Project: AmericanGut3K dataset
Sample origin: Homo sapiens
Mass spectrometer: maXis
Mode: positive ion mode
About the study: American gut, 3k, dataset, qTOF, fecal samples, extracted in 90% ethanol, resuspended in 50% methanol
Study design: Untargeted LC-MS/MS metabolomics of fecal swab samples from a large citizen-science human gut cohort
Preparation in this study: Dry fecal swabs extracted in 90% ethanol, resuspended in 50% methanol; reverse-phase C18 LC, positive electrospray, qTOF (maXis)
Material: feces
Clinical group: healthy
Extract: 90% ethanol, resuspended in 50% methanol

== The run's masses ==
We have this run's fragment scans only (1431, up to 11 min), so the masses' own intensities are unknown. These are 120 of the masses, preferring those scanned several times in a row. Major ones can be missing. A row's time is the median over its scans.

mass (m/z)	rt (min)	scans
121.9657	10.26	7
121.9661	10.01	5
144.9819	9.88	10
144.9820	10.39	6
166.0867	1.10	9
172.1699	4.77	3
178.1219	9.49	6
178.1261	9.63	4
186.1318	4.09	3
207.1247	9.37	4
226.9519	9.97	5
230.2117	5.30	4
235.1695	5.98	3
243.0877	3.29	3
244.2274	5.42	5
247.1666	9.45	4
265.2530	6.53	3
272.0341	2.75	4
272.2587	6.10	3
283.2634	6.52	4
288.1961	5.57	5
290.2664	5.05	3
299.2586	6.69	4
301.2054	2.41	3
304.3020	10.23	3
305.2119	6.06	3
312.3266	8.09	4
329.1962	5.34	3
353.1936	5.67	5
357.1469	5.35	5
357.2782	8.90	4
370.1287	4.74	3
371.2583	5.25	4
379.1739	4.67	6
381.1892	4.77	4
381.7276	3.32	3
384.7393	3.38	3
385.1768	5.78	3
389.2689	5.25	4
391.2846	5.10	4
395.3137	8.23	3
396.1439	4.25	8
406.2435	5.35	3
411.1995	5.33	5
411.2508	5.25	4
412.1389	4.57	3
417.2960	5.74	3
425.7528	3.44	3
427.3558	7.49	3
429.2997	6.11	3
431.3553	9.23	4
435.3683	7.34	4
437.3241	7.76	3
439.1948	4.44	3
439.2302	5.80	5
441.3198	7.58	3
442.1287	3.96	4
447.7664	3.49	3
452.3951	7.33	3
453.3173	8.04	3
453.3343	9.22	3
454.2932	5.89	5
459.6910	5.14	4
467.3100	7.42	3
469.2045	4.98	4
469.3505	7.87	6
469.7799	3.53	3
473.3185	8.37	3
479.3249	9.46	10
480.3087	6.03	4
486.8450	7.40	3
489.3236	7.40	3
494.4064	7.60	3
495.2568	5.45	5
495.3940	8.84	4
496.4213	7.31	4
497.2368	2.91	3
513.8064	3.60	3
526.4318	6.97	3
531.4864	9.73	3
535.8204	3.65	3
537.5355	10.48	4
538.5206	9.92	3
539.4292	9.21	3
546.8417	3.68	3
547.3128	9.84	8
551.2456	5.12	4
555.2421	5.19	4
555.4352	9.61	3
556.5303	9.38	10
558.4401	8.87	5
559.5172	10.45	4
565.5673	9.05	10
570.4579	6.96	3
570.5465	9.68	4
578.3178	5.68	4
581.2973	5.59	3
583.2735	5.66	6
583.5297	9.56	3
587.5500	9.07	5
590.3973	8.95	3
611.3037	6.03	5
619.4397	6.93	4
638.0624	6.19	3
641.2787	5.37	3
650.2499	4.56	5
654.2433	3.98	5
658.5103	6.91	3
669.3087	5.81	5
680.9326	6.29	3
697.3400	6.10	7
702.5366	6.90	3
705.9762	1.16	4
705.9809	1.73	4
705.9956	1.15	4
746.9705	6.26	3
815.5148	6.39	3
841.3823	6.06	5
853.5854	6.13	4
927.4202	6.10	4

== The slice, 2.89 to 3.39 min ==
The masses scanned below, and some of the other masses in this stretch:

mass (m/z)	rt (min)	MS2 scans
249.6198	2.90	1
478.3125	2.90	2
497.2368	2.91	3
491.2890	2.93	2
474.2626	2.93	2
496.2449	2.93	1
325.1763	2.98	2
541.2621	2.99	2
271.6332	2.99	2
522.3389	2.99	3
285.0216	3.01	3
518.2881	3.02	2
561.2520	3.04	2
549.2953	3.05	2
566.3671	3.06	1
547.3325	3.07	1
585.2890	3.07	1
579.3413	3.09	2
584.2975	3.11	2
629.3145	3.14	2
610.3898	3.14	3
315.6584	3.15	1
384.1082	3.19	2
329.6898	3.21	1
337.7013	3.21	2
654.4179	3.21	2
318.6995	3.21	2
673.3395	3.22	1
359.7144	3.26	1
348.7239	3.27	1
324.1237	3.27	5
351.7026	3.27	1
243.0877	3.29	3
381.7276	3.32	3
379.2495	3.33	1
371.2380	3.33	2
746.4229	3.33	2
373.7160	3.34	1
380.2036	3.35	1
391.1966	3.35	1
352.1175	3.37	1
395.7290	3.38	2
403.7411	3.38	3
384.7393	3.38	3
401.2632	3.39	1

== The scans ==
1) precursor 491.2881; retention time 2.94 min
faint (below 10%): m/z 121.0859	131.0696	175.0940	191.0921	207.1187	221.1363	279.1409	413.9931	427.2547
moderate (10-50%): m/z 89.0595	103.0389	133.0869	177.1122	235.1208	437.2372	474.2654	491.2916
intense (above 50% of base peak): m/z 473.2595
Fragments with one fitting formula: 121.0859 C5H13O3+, 103.0389 C4H7O3+, 89.0595 C4H9O2+. No formula scored well. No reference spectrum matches.

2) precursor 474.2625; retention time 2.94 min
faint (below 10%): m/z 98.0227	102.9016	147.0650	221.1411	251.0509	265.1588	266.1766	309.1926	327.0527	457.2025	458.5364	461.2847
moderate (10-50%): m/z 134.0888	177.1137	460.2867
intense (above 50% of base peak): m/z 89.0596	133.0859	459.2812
Fragments with one fitting formula: 133.0859 C6H13O3+, 89.0596 C4H9O2+. No formula scored well. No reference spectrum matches.

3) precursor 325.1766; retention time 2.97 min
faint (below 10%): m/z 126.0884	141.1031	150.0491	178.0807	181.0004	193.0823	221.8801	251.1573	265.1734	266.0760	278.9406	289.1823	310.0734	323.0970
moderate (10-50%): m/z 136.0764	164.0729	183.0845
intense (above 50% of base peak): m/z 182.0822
Best ion formula, uncertain: C16H25N2O5+. A better scan would help confirm this.

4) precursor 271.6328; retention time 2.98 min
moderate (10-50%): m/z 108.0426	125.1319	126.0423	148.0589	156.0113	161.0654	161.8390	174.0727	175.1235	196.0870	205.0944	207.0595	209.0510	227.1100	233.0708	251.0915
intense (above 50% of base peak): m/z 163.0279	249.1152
No formula scored well. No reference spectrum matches.

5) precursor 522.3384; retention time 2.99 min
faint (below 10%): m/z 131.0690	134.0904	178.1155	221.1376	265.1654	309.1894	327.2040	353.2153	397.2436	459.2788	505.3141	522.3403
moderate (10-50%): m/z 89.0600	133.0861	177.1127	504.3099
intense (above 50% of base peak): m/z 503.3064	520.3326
Fragments with one fitting formula: 133.0861 C6H13O3+, 89.0600 C4H9O2+. No formula scored well. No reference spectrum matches.

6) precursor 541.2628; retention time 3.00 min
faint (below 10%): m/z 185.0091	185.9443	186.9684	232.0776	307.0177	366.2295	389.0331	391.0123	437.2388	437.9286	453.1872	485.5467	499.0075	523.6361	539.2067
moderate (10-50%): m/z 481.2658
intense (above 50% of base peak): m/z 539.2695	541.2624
Best ion formula, uncertain: C22H46KO12+. A better scan would help confirm this.

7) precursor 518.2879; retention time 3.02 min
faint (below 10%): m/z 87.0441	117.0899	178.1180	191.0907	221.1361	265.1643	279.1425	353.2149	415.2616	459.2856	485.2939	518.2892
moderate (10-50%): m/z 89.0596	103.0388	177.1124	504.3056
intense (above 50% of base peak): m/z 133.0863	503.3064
Fragments with one fitting formula: 133.0863 C6H13O3+, 103.0388 C4H7O3+, 89.0596 C4H9O2+, 87.0441 C4H7O2+. No formula scored well. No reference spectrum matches.

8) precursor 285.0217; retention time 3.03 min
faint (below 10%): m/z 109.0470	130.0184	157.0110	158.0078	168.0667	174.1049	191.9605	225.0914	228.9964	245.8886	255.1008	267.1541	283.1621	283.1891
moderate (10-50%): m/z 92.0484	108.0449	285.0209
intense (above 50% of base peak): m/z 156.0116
[M+H]+ of C10H9ClN4O2S; best candidate, uncertain: Sulfachloropyridazine, Nc1ccc(S(=O)(=O)Nc2ccc(Cl)nn2)cc1. Likely class: Benzene and substituted derivatives. A better scan would help confirm this.
Assigned peaks:
  285.0209: precursor
  156.0116: C6H6NO2S+
  108.0449: C6H6NO+
  92.0484: C6H6N+
Ranked candidates for C10H9ClN4O2S [M+H]+:
  Sulfachloropyridazine, Nc1ccc(S(=O)(=O)Nc2ccc(Cl)nn2)cc1, p=0.53
  Sulfaclozine, Nc1ccc(S(=O)(=O)Nc2cncc(Cl)n2)cc1, p=0.33
  sulfachlorpyrazine, Nc1ccc(S(=O)(=O)Nc2cnc(Cl)cn2)cc1, p=0.03
  something else, p=0.11

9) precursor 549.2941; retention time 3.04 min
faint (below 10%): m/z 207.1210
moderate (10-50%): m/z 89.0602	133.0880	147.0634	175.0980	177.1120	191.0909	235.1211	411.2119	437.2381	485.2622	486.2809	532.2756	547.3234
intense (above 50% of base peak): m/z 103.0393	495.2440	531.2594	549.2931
Fragments with one fitting formula: 103.0393 C4H7O3+, 89.0602 C4H9O2+. Candidate ion formulas, none certain: C25H46N2O9P+ 0.12. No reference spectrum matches.

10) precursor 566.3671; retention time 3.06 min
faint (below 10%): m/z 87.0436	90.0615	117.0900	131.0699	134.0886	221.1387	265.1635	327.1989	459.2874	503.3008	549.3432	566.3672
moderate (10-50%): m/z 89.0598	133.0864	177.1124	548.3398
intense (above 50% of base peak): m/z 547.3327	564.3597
Fragments with one fitting formula: 133.0864 C6H13O3+, 89.0598 C4H9O2+. No formula scored well. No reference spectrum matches.

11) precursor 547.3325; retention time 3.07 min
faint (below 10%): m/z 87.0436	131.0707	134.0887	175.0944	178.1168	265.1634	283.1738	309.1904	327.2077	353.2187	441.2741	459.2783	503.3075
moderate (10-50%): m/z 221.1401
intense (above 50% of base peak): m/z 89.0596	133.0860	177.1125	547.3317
The ion is C24H51O13+. Likely class: Organooxygen compounds.
Assigned peaks:
  547.3317: precursor
  503.3075: C22H47O12+ loss of C2H4O
  459.2783: C20H43O11+ loss of C4H8O2
  309.1904: C14H29O7+
  283.1738: C12H27O7+
  265.1634: C12H25O6+
  177.1125: C8H17O4+
  133.0860: C6H13O3+
  131.0707: C6H11O3+
  89.0596: C4H9O2+
  87.0436: C4H7O2+

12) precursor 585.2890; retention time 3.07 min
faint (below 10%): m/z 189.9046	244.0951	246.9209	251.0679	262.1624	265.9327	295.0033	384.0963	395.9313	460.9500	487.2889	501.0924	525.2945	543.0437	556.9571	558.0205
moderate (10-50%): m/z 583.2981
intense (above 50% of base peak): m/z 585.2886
Best ion formula, uncertain: C24H50KO13+. A better scan would help confirm this.

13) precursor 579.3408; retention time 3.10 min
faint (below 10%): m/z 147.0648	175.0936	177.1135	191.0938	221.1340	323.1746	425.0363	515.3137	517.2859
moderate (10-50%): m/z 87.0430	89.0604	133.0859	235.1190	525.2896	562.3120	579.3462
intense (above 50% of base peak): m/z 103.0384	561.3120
Losses from the precursor: NH3 to 562.3120. Fragments with one fitting formula: 103.0384 C4H7O3+, 89.0604 C4H9O2+, 87.0430 C4H7O2+. No formula scored well. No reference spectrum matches.

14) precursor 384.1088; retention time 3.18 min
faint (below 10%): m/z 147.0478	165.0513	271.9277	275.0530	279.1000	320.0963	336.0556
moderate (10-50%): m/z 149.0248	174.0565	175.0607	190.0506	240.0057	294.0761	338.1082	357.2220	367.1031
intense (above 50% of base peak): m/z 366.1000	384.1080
C20H18NO7+; most likely C20H17NO7 as [M+H]+. No structure assigned.

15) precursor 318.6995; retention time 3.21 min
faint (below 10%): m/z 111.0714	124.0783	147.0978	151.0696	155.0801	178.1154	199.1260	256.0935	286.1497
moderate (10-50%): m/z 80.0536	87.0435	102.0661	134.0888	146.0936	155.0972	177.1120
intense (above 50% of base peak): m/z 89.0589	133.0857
Fragments with one fitting formula: 89.0589 C4H9O2+, 87.0435 C4H7O2+. No formula scored well. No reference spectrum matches.

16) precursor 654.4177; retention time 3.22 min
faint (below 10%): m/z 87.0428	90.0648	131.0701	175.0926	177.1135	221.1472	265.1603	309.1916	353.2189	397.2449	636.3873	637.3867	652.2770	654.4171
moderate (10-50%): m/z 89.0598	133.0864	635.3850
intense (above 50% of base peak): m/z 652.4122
[M+NH4]+ of C28H58O15, probably HO-PEG14-OH, OCCOCCOCCOCCOCCOCCOCCOCCOCCOCCOCCOCCOCCOCCO. What was isolated is the M+2 isotope of that ion.

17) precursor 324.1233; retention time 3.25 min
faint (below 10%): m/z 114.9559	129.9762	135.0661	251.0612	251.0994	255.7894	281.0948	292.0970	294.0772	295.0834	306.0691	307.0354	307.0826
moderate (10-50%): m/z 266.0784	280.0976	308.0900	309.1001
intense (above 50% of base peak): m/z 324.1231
The ion is C19H18NO4+.
Assigned peaks:
  324.1231: precursor
  309.1001: C18H15NO4+•
  308.0900: C18H14NO4+ loss of CH4
  295.0834: C17H13NO4+•
  294.0772: C17H12NO4+ loss of C2H6
  292.0970: C18H14NO3+ loss of CH4O
  280.0976: C17H14NO3+ loss of C2H4O

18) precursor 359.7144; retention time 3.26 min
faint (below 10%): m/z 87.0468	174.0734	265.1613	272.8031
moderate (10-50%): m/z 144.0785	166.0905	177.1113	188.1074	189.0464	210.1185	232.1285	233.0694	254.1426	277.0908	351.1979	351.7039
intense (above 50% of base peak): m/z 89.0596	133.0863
Fragments with one fitting formula: 133.0863 C6H13O3+, 89.0596 C4H9O2+. No formula scored well. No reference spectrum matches.

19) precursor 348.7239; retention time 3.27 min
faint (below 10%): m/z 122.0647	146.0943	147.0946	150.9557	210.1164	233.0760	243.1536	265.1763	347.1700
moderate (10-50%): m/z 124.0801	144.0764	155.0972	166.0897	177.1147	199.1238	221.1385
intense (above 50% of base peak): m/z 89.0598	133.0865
Fragments with one fitting formula: 133.0865 C6H13O3+, 89.0598 C4H9O2+. No formula scored well. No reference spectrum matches.

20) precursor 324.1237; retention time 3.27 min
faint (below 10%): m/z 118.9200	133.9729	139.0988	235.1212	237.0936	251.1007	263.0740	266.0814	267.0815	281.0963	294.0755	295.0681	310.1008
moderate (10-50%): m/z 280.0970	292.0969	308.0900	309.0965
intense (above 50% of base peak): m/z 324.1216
The ion is C19H18NO4+.
Assigned peaks:
  324.1216: precursor
  308.0900: C18H14NO4+ loss of CH4
  294.0755: C17H12NO4+ loss of C2H6
  292.0969: C18H14NO3+ loss of CH4O
  280.0970: C17H14NO3+ loss of C2H4O
  266.0814: C16H12NO3+ loss of C3H6O

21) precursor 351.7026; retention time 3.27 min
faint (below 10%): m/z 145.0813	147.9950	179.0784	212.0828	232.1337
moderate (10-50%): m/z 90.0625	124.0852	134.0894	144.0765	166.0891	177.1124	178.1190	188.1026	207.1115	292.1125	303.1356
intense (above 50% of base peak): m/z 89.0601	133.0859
Fragments with one fitting formula: 133.0859 C6H13O3+, 89.0601 C4H9O2+. No formula scored well. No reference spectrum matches.

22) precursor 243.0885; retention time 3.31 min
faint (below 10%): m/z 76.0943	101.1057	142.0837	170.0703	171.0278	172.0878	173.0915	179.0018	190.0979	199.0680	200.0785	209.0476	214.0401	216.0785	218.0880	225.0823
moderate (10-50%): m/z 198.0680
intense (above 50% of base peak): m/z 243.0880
Best ion formula, uncertain: C12H11N4O2+.

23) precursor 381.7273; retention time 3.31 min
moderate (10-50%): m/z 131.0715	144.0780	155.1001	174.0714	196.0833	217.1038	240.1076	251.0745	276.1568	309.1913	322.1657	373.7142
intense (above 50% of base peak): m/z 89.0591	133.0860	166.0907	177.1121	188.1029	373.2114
Fragments with one fitting formula: 133.0860 C6H13O3+, 89.0591 C4H9O2+. No formula scored well. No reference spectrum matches.

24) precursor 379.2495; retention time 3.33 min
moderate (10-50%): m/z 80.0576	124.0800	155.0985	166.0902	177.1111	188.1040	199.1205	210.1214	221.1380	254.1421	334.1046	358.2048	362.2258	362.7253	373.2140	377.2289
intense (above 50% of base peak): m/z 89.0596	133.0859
Best ion formula, uncertain: C22H35O5+. A better scan would help confirm this.

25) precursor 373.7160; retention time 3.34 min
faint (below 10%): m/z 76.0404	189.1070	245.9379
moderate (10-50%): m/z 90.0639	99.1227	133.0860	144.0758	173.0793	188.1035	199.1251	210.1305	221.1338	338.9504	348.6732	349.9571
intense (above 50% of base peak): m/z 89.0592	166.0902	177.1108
Fragments with one fitting formula: 144.0758 C5H10N3O2+, 133.0860 C6H13O3+, 89.0592 C4H9O2+. No formula scored well. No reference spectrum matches.

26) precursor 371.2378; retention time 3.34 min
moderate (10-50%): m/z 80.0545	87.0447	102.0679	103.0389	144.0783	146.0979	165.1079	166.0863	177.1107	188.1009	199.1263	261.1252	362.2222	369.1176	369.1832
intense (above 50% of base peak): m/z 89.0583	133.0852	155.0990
Fragments with one fitting formula: 103.0389 C4H7O3+, 87.0447 C4H7O2+. No formula scored well. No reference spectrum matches.

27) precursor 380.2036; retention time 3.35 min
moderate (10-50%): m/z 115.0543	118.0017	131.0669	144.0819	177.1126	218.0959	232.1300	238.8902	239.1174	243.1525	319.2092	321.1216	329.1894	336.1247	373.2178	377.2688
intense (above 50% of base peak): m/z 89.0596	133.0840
Fragments with one fitting formula: 115.0543 C9H7+, 89.0596 C4H9O2+. No formula scored well. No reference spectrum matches.

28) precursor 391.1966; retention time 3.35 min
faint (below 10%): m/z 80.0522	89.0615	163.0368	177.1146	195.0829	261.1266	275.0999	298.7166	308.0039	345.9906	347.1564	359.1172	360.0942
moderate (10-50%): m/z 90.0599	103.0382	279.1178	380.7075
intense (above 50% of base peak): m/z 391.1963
Best ion formula, uncertain: C18H31O9+. Another ion of the same compound would help confirm this.

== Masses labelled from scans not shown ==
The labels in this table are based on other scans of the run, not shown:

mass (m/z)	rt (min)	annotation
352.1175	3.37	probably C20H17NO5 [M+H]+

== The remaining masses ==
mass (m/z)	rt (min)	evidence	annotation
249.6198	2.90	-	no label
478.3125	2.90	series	probably an ethoxylated polymer, in a series with steps of C2H4O
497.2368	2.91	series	probably an ethoxylated polymer, in a series with steps of C2H4O
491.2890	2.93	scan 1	no label
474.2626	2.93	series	probably an ethoxylated polymer, in a series with steps of C2H4O
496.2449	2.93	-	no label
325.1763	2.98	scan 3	tentatively C16H25N2O5+
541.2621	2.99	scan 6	tentatively C22H46KO12+, in a PEG-type series, so probably a contaminant
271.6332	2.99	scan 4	no label
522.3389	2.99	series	probably an ethoxylated polymer, in a series with steps of C2H4O
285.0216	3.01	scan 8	tentatively Sulfachloropyridazine, C10H9ClN4O2S [M+H]+, often an added standard
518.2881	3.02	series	probably an ethoxylated polymer, in a series with steps of C2H4O
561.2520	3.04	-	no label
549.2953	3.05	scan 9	no label
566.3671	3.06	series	probably an ethoxylated polymer, in a series with steps of C2H4O
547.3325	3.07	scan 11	C24H51O13+
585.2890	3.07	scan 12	tentatively C24H50KO13+, in a PEG-type series, so probably a contaminant
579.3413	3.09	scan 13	no label
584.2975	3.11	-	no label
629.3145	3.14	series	probably an ethoxylated polymer, in a series with steps of C2H4O
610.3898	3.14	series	probably an ethoxylated polymer, in a series with steps of C2H4O
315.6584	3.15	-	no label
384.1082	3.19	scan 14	probably C20H17NO7 [M+H]+
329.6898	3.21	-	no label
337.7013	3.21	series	probably an ethoxylated polymer, in a series with steps of C2H4O
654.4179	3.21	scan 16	perhaps an isotope peak of C28H62NO15+, in a PEG-type series, so probably a contaminant
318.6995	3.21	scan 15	no label
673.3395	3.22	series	probably an ethoxylated polymer, in a series with steps of C2H4O
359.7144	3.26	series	probably an ethoxylated polymer, in a series with steps of C2H4O
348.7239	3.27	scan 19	no label
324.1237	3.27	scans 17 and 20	C19H18NO4+
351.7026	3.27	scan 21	no label
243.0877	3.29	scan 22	tentatively C12H11N4O2+
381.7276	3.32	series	probably an ethoxylated polymer, in a series with steps of C2H4O
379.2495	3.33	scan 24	tentatively C22H35O5+
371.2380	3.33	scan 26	no label
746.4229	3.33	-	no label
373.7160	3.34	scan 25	no label
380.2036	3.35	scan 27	no label
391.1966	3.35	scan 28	tentatively C18H31O9+
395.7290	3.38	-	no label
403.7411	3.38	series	probably an ethoxylated polymer, in a series with steps of C2H4O
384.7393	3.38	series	probably an ethoxylated polymer, in a series with steps of C2H4O
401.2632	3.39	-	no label